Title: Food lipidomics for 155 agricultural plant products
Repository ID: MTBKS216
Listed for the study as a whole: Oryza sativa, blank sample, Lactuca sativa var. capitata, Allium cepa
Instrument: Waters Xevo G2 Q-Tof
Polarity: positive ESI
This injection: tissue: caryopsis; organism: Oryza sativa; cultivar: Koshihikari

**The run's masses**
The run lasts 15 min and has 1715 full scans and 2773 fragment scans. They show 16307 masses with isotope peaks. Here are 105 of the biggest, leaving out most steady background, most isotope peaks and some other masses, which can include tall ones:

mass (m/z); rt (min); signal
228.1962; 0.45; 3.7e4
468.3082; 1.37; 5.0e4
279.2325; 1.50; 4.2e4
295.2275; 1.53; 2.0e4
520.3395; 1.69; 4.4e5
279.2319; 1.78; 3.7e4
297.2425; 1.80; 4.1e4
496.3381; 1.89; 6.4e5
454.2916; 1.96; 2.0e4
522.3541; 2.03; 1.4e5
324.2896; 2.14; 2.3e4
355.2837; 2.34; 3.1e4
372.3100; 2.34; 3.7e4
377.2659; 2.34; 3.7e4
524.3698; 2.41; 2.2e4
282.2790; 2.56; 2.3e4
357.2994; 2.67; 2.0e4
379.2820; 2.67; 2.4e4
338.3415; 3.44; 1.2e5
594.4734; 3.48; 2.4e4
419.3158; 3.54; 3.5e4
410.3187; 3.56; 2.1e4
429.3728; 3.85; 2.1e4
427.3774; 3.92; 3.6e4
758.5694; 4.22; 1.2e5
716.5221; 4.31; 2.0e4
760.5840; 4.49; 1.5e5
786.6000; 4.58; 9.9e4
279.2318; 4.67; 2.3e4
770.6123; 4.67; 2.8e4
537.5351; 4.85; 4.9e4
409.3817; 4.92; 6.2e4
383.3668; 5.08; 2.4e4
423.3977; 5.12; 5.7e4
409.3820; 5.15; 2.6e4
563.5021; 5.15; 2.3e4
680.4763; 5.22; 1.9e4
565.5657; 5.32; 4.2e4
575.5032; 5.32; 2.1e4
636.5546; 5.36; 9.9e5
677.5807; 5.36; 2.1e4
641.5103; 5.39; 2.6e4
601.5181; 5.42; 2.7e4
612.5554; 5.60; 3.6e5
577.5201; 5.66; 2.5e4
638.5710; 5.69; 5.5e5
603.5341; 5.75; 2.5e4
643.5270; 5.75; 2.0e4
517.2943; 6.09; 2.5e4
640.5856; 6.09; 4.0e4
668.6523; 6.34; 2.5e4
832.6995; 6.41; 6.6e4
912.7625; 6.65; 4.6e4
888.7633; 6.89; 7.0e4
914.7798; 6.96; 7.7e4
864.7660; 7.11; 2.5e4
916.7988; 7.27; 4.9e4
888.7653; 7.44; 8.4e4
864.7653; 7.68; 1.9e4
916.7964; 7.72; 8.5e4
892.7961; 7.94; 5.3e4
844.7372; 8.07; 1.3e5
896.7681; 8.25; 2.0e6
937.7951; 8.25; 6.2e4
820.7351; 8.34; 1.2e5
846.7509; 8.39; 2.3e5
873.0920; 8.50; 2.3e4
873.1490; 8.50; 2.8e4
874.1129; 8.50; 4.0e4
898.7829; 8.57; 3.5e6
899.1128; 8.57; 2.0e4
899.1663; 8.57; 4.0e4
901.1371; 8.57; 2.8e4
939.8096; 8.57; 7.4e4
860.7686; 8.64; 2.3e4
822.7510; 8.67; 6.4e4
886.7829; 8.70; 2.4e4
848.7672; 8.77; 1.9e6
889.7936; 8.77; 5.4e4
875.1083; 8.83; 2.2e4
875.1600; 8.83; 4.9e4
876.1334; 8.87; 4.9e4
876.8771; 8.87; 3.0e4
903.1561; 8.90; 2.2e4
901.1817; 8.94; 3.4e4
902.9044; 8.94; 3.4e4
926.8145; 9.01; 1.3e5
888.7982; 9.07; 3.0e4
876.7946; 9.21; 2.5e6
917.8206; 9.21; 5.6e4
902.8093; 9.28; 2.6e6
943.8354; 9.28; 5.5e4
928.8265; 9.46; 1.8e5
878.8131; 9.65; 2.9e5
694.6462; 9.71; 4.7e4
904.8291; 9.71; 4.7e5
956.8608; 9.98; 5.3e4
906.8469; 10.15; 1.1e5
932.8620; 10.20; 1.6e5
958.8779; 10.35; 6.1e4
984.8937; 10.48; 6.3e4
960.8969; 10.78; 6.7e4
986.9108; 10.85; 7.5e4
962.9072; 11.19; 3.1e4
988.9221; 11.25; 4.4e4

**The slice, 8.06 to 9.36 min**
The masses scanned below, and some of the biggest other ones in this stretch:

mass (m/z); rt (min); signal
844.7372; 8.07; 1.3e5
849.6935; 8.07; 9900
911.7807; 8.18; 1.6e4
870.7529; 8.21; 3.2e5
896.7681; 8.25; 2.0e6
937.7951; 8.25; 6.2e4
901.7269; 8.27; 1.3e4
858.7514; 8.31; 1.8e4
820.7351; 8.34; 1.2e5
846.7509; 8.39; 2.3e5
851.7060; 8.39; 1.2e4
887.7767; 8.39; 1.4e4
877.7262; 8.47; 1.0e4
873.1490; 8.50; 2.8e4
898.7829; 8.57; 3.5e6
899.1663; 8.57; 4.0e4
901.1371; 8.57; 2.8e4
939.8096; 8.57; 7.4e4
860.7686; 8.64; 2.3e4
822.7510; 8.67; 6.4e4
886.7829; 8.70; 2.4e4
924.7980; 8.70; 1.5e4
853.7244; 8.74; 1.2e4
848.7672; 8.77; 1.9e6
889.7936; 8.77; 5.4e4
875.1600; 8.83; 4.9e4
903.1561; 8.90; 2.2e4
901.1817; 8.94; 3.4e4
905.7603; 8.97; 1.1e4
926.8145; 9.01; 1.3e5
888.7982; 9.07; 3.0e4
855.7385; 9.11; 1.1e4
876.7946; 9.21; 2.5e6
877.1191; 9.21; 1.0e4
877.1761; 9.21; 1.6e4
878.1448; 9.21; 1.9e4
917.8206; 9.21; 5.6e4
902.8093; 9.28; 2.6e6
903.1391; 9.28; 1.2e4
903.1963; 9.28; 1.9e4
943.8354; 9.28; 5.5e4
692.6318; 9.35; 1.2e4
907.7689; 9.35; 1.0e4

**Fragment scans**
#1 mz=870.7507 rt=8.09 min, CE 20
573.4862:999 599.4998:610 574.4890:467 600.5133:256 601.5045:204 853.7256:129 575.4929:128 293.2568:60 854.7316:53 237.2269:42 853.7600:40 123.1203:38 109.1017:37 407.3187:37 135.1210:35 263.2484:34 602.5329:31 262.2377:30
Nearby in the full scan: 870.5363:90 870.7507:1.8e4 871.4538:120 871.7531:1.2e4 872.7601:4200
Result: The ion is C55H100NO6+. Confidence 1.00. Class: Glycerolipids.

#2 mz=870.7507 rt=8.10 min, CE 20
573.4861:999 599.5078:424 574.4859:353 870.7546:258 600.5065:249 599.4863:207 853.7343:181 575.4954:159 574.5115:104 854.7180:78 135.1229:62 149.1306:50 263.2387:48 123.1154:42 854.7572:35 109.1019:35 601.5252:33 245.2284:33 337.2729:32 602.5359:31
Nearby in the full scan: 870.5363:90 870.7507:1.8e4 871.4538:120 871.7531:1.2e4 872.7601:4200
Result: Assigned ions: 599.5078 C39H67O4+, 574.4859 C36H64NO4+, 573.4861 C37H65O4+. The ion is C55H100NO6+. Confidence 1.00. Class: Glycerolipids.

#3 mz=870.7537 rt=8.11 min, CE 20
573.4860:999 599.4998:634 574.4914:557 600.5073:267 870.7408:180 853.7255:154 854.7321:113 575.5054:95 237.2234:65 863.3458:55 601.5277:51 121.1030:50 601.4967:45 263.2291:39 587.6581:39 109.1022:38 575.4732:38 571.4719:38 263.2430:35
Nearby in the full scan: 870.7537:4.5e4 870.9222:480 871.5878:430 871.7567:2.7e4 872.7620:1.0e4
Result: [M+NH4]+ of TG 52:5, C55H96O6 (rule-based lipid annotation).

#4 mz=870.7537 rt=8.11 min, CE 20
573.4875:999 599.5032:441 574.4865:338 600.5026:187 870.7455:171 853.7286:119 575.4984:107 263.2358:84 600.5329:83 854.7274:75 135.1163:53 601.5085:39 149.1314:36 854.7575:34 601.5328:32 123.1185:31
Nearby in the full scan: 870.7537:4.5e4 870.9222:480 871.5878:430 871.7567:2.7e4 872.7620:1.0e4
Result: Peaks explained: 600.5026 C38H66NO4+, 599.5032 C39H67O4+, 574.4865 C36H64NO4+, 573.4875 C37H65O4+. The ion is C55H100NO6+. Confidence 1.00. Class: Glycerolipids.

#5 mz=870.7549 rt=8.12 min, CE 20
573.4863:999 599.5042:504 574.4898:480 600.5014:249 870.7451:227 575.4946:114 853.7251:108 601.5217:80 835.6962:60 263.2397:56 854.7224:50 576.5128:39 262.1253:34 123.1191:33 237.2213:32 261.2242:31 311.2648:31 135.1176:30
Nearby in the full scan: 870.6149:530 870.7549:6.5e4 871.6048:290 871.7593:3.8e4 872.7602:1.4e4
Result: The ion is C55H100NO6+. Confidence 1.00. Class: Glycerolipids.

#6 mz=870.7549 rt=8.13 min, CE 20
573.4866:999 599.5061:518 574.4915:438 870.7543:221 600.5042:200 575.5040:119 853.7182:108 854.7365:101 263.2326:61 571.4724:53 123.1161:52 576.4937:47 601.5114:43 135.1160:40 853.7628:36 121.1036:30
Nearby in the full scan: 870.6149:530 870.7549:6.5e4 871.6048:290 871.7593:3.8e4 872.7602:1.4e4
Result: triacylglycerol; TG 52:5; C55H96O6; [M+NH4]+.

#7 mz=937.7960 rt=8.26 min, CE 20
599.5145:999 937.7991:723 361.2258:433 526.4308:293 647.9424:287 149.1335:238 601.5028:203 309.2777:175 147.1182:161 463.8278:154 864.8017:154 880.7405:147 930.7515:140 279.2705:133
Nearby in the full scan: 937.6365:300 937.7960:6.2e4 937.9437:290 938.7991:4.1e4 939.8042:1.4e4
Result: The ion is C59H105N2O6+. This ion alone may not settle the call. Confidence 0.98.

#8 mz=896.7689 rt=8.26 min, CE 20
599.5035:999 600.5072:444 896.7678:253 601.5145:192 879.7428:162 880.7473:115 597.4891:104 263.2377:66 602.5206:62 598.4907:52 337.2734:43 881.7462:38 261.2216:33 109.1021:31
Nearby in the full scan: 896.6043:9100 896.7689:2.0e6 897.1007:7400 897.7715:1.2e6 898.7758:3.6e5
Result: Assigned ions: 879.7428 C57H99O6+, 601.5145 C39H69O4+, 599.5035 C39H67O4+, 597.4891 C39H65O4+. Level 3: TG 54:6 | C57H98O6 | [M+NH4]+.

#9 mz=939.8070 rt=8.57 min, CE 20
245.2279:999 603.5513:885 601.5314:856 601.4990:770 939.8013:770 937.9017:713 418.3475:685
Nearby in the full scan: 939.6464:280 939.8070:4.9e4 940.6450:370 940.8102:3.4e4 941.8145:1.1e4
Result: The ion is C59H107N2O6+. This ion alone may not settle the call. Confidence 0.92.

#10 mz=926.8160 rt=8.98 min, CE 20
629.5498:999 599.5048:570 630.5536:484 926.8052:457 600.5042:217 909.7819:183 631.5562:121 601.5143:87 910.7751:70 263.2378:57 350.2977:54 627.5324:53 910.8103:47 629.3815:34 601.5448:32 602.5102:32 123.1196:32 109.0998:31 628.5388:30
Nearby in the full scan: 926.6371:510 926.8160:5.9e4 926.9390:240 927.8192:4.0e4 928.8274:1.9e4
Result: Fragment formulas: 629.5498 C41H73O4+, 627.5324 C41H71O4+, 601.5143 C39H69O4+, 599.5048 C39H67O4+, 263.2378 C18H31O+. triacylglycerol; TG 56:5; C59H104O6; [M+NH4]+.

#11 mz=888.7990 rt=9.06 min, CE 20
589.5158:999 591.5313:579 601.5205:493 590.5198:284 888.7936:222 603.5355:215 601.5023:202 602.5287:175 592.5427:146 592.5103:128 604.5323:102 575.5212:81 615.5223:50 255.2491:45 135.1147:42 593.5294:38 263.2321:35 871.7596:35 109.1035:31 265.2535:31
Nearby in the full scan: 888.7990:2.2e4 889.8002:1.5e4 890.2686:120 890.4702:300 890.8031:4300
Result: The ion is C56H106NO6+. Confidence 1.00. Class: Glycerolipids.

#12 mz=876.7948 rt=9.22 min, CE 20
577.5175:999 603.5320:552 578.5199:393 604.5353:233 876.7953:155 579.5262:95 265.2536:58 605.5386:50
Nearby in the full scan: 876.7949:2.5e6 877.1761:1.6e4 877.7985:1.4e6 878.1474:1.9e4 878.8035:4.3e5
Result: Assigned ions: 603.5320 C39H71O4+, 577.5175 C37H69O4+, 265.2536 C18H33O+. triacylglycerol; TG 52:2; C55H102O6; [M+NH4]+.

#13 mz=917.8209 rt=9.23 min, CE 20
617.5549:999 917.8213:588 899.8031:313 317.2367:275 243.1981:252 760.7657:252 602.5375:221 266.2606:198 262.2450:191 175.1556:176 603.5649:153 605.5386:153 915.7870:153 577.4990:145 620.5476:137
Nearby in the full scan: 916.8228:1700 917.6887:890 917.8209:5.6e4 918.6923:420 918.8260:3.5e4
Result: The ion is C57H109N2O6+. This ion alone may not settle the call. Confidence 0.97.

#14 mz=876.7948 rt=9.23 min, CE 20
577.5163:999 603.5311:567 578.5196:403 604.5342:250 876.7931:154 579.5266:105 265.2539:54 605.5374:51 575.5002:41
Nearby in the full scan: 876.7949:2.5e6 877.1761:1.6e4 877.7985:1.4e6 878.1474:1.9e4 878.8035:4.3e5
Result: The ion is C55H106NO6+. Confidence 0.99. Class: Glycerolipids.

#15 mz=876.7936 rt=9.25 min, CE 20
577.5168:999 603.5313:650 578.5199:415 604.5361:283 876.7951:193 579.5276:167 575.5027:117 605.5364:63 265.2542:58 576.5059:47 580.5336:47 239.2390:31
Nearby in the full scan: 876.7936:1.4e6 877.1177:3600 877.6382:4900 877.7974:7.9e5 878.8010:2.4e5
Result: Lipid: TG 52:2 (C55H102O6, [M+NH4]+). Sum composition; the individual chains are not resolved.

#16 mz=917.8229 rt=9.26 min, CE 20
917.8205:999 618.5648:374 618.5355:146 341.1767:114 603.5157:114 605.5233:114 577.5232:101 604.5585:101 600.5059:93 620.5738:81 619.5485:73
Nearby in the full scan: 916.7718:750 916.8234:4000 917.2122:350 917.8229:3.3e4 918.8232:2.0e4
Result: The ion is C57H109N2O6+. This ion alone may not settle the call. Confidence 0.97.

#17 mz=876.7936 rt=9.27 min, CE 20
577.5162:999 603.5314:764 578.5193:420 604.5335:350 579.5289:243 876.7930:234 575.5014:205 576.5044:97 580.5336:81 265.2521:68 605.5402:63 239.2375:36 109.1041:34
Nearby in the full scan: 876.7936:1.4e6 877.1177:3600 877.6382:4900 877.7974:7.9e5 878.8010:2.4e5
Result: The ion is C55H106NO6+. Confidence 0.99. Class: Glycerolipids.

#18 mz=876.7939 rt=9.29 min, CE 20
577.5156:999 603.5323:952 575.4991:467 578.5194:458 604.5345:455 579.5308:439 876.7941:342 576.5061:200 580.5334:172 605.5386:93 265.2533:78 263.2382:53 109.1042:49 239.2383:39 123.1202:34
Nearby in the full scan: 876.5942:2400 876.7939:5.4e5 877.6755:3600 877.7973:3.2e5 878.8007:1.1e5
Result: The ion is C55H106NO6+. Confidence 1.00. Class: Glycerolipids.

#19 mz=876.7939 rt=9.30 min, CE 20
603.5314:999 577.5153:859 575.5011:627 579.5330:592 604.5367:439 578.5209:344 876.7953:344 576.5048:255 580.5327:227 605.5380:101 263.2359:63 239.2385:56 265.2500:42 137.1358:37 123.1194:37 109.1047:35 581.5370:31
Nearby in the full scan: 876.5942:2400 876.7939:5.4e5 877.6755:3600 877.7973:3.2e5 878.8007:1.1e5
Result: The ion is C55H106NO6+. Confidence 1.00. Class: Glycerolipids.

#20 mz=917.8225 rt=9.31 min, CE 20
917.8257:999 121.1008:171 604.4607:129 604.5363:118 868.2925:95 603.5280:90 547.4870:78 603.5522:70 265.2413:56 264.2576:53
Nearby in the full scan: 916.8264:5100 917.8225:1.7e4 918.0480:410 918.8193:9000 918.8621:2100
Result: The ion is C57H109N2O6+. This ion alone may not settle the call. Confidence 0.91.

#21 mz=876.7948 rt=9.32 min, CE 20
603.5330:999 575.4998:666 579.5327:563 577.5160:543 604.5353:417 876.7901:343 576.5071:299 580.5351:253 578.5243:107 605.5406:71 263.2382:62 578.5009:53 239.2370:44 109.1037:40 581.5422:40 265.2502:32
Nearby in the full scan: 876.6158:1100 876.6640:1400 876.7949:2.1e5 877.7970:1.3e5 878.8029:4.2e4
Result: Level 3: TG 52:2 | C55H102O6 | [M+NH4]+.

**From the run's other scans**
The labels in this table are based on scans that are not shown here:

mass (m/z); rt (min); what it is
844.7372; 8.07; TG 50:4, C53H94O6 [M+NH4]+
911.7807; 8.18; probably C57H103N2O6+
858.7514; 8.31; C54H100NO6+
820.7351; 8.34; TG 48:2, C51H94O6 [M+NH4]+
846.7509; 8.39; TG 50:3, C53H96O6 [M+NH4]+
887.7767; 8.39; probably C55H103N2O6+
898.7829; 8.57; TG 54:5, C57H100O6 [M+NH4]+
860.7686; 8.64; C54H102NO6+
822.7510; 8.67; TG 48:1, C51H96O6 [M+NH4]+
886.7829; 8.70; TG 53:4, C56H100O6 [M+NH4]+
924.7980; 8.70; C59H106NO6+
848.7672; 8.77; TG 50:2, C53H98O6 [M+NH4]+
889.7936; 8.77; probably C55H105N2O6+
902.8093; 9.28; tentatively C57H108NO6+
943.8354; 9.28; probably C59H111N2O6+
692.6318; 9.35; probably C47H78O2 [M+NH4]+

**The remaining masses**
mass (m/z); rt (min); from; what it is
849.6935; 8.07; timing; probably [M+Na]+ of the molecule that gives 844.7372 (TG 50:4)
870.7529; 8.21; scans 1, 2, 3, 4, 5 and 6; TG 52:5, C55H96O6 [M+NH4]+
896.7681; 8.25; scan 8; TG 54:6, C57H98O6 [M+NH4]+
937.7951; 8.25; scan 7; probably C59H105N2O6+
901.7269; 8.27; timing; probably [M+Na]+ of the molecule that gives 896.7681 (TG 54:6)
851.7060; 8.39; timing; probably [M+Na]+ of the molecule that gives 846.7509 (TG 50:3)
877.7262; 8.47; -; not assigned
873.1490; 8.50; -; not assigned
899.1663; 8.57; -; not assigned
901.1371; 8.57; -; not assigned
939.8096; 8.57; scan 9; probably C59H107N2O6+
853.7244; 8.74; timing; probably [M+Na]+ of the molecule that gives 848.7672 (TG 50:2)
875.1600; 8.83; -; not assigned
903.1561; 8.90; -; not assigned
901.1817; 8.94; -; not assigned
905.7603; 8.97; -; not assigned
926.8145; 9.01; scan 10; TG 56:5, C59H104O6 [M+NH4]+
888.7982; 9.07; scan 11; C56H106NO6+
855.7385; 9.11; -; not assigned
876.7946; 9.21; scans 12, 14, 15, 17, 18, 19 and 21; TG 52:2, C55H102O6 [M+NH4]+
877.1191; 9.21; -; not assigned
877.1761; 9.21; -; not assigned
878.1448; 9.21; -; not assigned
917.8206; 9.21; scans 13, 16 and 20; probably C57H109N2O6+
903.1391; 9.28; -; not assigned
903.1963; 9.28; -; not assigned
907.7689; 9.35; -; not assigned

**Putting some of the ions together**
- At 8.07 min, 2 masses probably come from one molecule, TG 50:4 (C53H94O6): 844.7372 [M+NH4]+ and 849.6935 [M+Na]+.
- At 8.25 min, 2 masses probably come from one molecule, TG 54:6 (C57H98O6): 896.7681 [M+NH4]+ and 901.7269 [M+Na]+.
- At 8.39 min, 2 masses probably come from one molecule, TG 50:3 (C53H96O6): 846.7509 [M+NH4]+ and 851.7060 [M+Na]+.
- At 8.77 min, 2 masses probably come from one molecule, TG 50:2 (C53H98O6): 848.7672 [M+NH4]+ and 853.7244 [M+Na]+.